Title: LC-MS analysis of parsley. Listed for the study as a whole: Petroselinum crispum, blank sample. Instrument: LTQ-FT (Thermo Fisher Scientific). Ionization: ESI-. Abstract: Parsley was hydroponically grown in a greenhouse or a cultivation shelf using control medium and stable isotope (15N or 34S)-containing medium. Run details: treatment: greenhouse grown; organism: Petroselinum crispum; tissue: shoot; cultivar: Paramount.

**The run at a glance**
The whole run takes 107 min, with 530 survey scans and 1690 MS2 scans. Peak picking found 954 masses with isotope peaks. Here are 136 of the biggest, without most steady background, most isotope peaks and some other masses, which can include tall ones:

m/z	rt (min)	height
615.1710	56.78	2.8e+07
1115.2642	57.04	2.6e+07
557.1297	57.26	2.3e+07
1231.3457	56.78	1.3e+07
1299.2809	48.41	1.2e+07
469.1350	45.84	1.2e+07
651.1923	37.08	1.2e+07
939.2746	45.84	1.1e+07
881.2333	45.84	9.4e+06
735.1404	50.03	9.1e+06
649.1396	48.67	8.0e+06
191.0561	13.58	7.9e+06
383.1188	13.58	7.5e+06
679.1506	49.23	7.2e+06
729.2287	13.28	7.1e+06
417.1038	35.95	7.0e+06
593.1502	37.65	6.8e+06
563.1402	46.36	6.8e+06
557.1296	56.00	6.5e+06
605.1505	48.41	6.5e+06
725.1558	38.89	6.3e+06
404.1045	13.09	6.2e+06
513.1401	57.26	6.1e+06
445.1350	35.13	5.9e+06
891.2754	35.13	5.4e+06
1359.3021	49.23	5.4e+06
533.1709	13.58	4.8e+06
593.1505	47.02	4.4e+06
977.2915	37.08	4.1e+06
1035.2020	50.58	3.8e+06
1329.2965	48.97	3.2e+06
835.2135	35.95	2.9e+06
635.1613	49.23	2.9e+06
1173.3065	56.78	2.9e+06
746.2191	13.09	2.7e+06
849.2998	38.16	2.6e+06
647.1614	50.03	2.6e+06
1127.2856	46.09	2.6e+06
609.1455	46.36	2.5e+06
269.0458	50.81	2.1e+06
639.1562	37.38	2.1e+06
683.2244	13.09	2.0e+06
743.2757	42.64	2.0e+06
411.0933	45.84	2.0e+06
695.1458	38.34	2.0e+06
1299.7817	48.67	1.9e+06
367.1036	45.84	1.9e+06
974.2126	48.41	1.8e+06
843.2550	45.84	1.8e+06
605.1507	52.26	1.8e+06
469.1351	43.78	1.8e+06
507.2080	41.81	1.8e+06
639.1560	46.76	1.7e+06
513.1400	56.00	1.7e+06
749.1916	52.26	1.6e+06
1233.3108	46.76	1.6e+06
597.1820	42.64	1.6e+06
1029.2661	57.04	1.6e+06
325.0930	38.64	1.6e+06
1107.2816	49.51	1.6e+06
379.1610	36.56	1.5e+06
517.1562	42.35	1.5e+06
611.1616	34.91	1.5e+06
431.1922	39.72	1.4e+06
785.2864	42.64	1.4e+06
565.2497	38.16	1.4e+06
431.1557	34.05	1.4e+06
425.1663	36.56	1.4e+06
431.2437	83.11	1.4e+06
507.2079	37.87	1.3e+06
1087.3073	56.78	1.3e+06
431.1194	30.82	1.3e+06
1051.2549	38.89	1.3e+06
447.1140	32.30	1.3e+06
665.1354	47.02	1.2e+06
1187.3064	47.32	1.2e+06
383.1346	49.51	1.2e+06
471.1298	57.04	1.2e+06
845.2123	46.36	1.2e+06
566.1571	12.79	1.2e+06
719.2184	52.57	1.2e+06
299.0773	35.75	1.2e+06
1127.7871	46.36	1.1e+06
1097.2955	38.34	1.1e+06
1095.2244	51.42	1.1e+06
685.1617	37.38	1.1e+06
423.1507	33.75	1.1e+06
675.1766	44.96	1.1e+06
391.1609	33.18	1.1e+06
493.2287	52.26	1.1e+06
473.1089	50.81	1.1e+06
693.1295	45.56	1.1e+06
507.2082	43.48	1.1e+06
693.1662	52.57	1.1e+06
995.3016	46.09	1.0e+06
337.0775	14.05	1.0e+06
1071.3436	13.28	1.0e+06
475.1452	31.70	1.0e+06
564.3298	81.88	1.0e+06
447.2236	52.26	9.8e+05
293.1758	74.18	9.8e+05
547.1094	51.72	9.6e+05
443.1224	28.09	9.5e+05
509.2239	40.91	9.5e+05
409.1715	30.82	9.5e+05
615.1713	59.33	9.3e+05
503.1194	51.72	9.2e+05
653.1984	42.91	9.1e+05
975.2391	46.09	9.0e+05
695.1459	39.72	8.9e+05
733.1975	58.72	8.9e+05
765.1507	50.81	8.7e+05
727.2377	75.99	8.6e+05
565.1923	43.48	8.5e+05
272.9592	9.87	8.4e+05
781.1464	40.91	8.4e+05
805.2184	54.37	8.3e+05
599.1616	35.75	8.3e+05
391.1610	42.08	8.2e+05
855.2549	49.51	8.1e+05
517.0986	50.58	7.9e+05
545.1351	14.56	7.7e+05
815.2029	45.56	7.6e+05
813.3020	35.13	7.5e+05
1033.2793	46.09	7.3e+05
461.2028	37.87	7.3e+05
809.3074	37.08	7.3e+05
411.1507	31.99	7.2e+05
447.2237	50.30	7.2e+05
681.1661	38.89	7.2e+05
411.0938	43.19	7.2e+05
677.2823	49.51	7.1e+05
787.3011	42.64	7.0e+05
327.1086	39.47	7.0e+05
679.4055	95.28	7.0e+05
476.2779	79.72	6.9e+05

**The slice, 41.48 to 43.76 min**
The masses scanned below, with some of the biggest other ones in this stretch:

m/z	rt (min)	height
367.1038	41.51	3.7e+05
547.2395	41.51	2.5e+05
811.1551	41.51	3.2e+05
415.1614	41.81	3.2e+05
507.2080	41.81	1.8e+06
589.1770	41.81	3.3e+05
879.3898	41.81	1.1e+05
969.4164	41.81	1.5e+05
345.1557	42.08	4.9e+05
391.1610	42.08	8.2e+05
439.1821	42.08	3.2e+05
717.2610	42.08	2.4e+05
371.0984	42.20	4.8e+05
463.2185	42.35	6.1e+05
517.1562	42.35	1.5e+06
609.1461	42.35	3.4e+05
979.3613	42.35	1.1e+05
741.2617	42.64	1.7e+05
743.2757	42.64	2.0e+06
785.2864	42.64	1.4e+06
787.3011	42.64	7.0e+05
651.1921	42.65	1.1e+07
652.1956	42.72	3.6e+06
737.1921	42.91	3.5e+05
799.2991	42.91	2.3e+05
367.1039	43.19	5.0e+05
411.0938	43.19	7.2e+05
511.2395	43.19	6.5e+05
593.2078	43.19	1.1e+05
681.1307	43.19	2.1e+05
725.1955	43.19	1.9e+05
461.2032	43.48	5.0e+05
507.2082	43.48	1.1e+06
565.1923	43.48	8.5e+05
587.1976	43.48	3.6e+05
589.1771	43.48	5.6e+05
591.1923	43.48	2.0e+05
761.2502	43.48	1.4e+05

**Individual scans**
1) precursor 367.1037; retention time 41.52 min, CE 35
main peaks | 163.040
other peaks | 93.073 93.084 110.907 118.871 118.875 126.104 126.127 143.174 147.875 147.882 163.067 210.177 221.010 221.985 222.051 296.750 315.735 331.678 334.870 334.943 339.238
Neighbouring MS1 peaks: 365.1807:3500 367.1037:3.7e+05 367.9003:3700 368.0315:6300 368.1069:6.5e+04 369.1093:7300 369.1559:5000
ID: Tentative composition C17H19O9-. Confidence 0.55.
Peak formulas, by exact mass: 163.040: C9H7O3-

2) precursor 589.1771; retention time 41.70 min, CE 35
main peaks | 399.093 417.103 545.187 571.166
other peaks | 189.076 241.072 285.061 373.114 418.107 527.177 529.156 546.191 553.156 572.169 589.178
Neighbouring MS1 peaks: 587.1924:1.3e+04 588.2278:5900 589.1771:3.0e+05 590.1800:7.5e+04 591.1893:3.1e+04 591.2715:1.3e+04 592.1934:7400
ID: Tentative composition C25H33O16-. Confidence 0.62.
Peak formulas, by exact mass: 589.178: precursor | 571.166: C25H31O15- loss of H2O | 545.187: C24H33O14- loss of CO2 | 529.156: C23H29O14- loss of C2H4O2 | 527.177: C24H31O13- loss of CH2O3 | 417.103: C17H21O12- | 399.093: C17H19O11- | 373.114: C16H21O10- | 285.061: C12H13O8- | 241.072: C11H13O6-

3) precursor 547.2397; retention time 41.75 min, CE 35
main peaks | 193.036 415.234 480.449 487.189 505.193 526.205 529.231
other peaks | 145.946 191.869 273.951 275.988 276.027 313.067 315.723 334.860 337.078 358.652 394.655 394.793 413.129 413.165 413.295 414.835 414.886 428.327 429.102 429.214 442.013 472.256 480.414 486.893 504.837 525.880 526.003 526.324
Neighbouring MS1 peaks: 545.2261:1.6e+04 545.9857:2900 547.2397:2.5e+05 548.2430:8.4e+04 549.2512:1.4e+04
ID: Tentative composition C25H39O13-.

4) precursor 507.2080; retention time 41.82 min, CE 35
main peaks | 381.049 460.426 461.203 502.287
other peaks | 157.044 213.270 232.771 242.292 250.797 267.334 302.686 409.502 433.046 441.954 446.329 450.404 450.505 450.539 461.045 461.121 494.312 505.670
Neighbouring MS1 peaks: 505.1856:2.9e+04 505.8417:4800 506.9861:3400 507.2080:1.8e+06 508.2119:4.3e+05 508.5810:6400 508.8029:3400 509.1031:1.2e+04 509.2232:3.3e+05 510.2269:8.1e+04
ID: Tentative composition C22H35O13-. Much of the strong signal is not assigned to this ion.

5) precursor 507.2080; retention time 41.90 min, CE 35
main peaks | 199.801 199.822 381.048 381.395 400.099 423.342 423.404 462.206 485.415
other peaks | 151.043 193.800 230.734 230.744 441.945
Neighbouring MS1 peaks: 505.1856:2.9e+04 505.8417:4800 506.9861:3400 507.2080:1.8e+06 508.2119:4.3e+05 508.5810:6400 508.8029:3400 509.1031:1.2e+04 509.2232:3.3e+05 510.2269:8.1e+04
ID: Tentative composition C22H35O13-. This scan alone may not settle the call. Much of the strong signal is not assigned to this ion.

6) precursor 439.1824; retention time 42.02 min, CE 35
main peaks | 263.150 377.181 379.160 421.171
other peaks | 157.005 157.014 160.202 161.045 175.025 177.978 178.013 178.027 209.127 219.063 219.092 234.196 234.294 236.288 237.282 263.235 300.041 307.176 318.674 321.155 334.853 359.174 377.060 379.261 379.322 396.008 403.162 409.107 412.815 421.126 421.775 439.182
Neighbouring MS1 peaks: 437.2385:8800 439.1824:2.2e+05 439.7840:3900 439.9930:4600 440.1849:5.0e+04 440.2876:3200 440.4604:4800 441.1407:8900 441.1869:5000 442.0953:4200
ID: Ion formula C18H31O12-; adduct and structure open. Confidence 1.00.
Peak formulas, by exact mass: 439.182: precursor | 421.171: C18H29O11- loss of H2O | 403.162: C18H27O10- loss of 2 H2O | 379.160: C16H27O10- loss of C2H4O2 | 377.181: C17H29O9- loss of CH2O3 | 321.155: C14H25O8- | 307.176: C14H27O7- | 263.150: C12H23O6- | 175.025: C6H7O6- | 161.045: C6H9O5- | 157.014: C6H5O5-

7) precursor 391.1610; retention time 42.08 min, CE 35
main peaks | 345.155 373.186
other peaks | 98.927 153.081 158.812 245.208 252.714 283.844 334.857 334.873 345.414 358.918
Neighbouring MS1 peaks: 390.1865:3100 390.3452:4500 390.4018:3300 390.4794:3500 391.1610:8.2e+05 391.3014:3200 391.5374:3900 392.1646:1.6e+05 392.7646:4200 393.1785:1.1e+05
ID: Tentative composition C17H27O10-. Confidence 0.69.
Peak formulas, by exact mass: 345.155: C16H25O8- loss of CH2O2

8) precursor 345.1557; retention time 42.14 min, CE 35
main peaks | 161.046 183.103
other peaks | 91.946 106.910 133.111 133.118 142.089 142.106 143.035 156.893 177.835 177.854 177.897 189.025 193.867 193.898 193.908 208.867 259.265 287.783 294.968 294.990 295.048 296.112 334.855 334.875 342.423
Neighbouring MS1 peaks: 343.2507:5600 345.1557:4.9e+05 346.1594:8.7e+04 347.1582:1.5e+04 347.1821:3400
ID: Comes out with scan 7, whose fragments include this mass, so it may be a piece formed before the scan. From this scan alone: Mass differences fit C6H10O5 to 183.103. Formula candidates: C16H25O8- 0.42. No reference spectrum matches.

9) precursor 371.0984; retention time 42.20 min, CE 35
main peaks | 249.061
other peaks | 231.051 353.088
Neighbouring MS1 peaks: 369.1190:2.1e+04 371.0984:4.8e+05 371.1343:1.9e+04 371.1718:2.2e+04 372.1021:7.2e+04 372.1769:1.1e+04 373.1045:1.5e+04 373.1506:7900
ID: Ion formula C16H19O10-; adduct and structure open. Confidence 0.99.
Peak formulas, by exact mass: 353.088: C16H17O9- loss of H2O | 249.061: C9H13O8-

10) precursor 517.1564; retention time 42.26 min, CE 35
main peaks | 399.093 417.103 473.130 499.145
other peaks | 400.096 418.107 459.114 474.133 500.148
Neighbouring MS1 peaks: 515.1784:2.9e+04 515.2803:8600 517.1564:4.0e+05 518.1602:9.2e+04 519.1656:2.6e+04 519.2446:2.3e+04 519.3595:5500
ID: Mass differences fit H2O to 499.145. Formula candidates: C26H31O7P2- 0.34. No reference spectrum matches.

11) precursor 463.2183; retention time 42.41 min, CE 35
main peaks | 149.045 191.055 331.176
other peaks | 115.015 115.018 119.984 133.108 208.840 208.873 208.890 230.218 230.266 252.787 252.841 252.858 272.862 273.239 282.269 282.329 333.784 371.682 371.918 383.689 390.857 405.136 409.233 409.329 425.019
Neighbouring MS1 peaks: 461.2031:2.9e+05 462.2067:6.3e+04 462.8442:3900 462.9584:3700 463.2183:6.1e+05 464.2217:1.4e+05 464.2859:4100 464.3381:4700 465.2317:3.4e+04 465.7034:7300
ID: Likely formula C21H36O11 ([M-H]-, ion C21H35O11-). Confidence 0.80.
Possible structures for C21H36O11 [M-H]- (probability): C=CC(C)(CCC=C(C)CO)OC1OC(COC2OCC(O)C(O)C2O)C(O)C(O)C1O 0.29 | CC(C)(OC1OC(COC2OCC(O)(CO)C2O)C(O)C(O)C1O)C1CC=C(CO)CC1 0.08 | C=CC1(C)CCC(C(C)(C)OC2OC(COC3OCC(O)(CO)C3O)C(O)C(O)C2O)O1 0.08 | C=CC(C)(O)CCC=C(C)COC1OC(COC2OCC(O)C(O)C2O)C(O)C(O)C1O 0.07 | CC(C)(O)C1CC=C(COC2OC(COC3OCC(O)(CO)C3O)C(O)C(O)C2O)CC1 0.03 | something else 0.45
Peak formulas, by exact mass: 331.176: C16H27O7- | 191.055: C7H11O6- | 149.045: C5H9O5-

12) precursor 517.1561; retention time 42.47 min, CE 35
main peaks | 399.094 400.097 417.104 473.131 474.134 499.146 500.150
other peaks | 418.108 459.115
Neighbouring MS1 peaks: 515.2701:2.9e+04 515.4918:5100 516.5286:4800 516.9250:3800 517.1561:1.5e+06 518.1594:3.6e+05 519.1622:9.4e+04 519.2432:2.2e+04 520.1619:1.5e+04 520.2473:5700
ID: Formula only (level 4): C28H19FN8O2, [M-H]-.
Peak formulas, by exact mass: 499.146: C28H16FN8O- loss of H2O

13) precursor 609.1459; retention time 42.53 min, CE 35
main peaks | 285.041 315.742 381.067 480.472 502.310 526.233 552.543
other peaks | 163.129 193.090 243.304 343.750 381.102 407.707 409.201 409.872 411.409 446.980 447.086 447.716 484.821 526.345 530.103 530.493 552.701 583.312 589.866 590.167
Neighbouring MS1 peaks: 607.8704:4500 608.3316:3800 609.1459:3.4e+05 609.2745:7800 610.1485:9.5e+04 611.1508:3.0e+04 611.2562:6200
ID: Ion formula C27H29O16-; adduct and structure open. Much of the strong signal is not assigned to this ion.

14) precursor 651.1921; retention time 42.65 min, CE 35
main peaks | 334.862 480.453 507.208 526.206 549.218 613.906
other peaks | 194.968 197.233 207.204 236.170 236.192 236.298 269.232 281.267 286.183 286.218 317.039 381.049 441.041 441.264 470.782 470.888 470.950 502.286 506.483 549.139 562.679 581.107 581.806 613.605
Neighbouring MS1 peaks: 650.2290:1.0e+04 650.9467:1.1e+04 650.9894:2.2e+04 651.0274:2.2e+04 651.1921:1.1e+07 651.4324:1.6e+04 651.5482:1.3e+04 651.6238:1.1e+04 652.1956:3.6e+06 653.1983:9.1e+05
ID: Tentative composition C30H35O16-. This scan alone may not settle the call. Much of the strong signal is not assigned to this ion.

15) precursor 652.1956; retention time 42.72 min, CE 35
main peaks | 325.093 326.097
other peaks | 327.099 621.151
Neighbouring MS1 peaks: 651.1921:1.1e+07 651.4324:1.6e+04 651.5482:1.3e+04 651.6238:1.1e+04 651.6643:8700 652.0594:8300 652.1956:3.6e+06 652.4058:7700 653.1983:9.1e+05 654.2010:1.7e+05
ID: Tentative composition C30H35O16-. The selected precursor is its M+1 isotope peak. Confidence 0.80.

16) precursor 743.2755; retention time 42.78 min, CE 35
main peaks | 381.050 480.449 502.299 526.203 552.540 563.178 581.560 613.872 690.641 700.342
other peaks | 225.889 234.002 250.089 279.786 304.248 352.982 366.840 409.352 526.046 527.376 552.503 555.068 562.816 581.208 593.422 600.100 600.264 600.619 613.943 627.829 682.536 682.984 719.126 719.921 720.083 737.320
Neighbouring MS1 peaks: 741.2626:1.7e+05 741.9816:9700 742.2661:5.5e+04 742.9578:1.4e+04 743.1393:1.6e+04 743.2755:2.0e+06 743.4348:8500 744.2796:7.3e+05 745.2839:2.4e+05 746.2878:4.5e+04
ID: Tentative composition C34H47O18-. This scan alone may not settle the call. Much of the strong signal is not assigned to this ion.

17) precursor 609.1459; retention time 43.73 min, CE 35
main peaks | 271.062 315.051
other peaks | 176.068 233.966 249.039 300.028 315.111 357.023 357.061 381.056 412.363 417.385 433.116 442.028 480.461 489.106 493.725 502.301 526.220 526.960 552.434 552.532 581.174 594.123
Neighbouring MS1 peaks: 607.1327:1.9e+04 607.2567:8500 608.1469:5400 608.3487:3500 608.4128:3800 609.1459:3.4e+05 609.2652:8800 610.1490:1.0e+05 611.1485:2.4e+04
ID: Likely formula C27H30O16 ([M-H]-, ion C27H29O16-). Confidence 0.75.
Peak formulas, by exact mass: 433.116: C21H21O10- | 357.061: C18H13O8- | 315.051: C16H11O7- | 300.028: C15H8O7-• | 271.062: C15H11O5-

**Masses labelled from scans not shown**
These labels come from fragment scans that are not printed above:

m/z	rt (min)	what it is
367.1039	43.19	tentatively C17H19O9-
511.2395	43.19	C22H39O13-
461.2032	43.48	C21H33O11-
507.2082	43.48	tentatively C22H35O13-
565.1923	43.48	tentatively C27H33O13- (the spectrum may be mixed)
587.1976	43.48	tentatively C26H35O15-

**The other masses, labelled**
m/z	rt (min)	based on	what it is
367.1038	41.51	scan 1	tentatively C17H19O9-
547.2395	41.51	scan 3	tentatively C25H39O13-
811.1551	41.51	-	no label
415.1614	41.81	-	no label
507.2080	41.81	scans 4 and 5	tentatively C22H35O13- (the spectrum may be mixed)
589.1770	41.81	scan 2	tentatively C25H33O16-
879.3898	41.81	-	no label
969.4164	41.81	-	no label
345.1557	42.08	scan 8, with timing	probably an in-source fragment of the molecule that gives 391.1610 (tentatively C17H27O10-)
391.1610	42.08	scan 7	tentatively C17H27O10-
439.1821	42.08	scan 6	C18H31O12-
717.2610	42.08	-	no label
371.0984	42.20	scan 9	C16H19O10-
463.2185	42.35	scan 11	probably C21H36O11 [M-H]-
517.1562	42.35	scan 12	probably C28H19FN8O2 [M-H]-
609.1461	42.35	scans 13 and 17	probably C27H30O16 [M-H]-
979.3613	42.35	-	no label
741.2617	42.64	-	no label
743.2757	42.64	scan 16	tentatively C34H47O18- (the spectrum may be mixed)
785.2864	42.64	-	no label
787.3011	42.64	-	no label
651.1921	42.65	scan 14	tentatively C30H35O16- (the spectrum may be mixed)
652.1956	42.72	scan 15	perhaps an isotope peak of C30H35O16-
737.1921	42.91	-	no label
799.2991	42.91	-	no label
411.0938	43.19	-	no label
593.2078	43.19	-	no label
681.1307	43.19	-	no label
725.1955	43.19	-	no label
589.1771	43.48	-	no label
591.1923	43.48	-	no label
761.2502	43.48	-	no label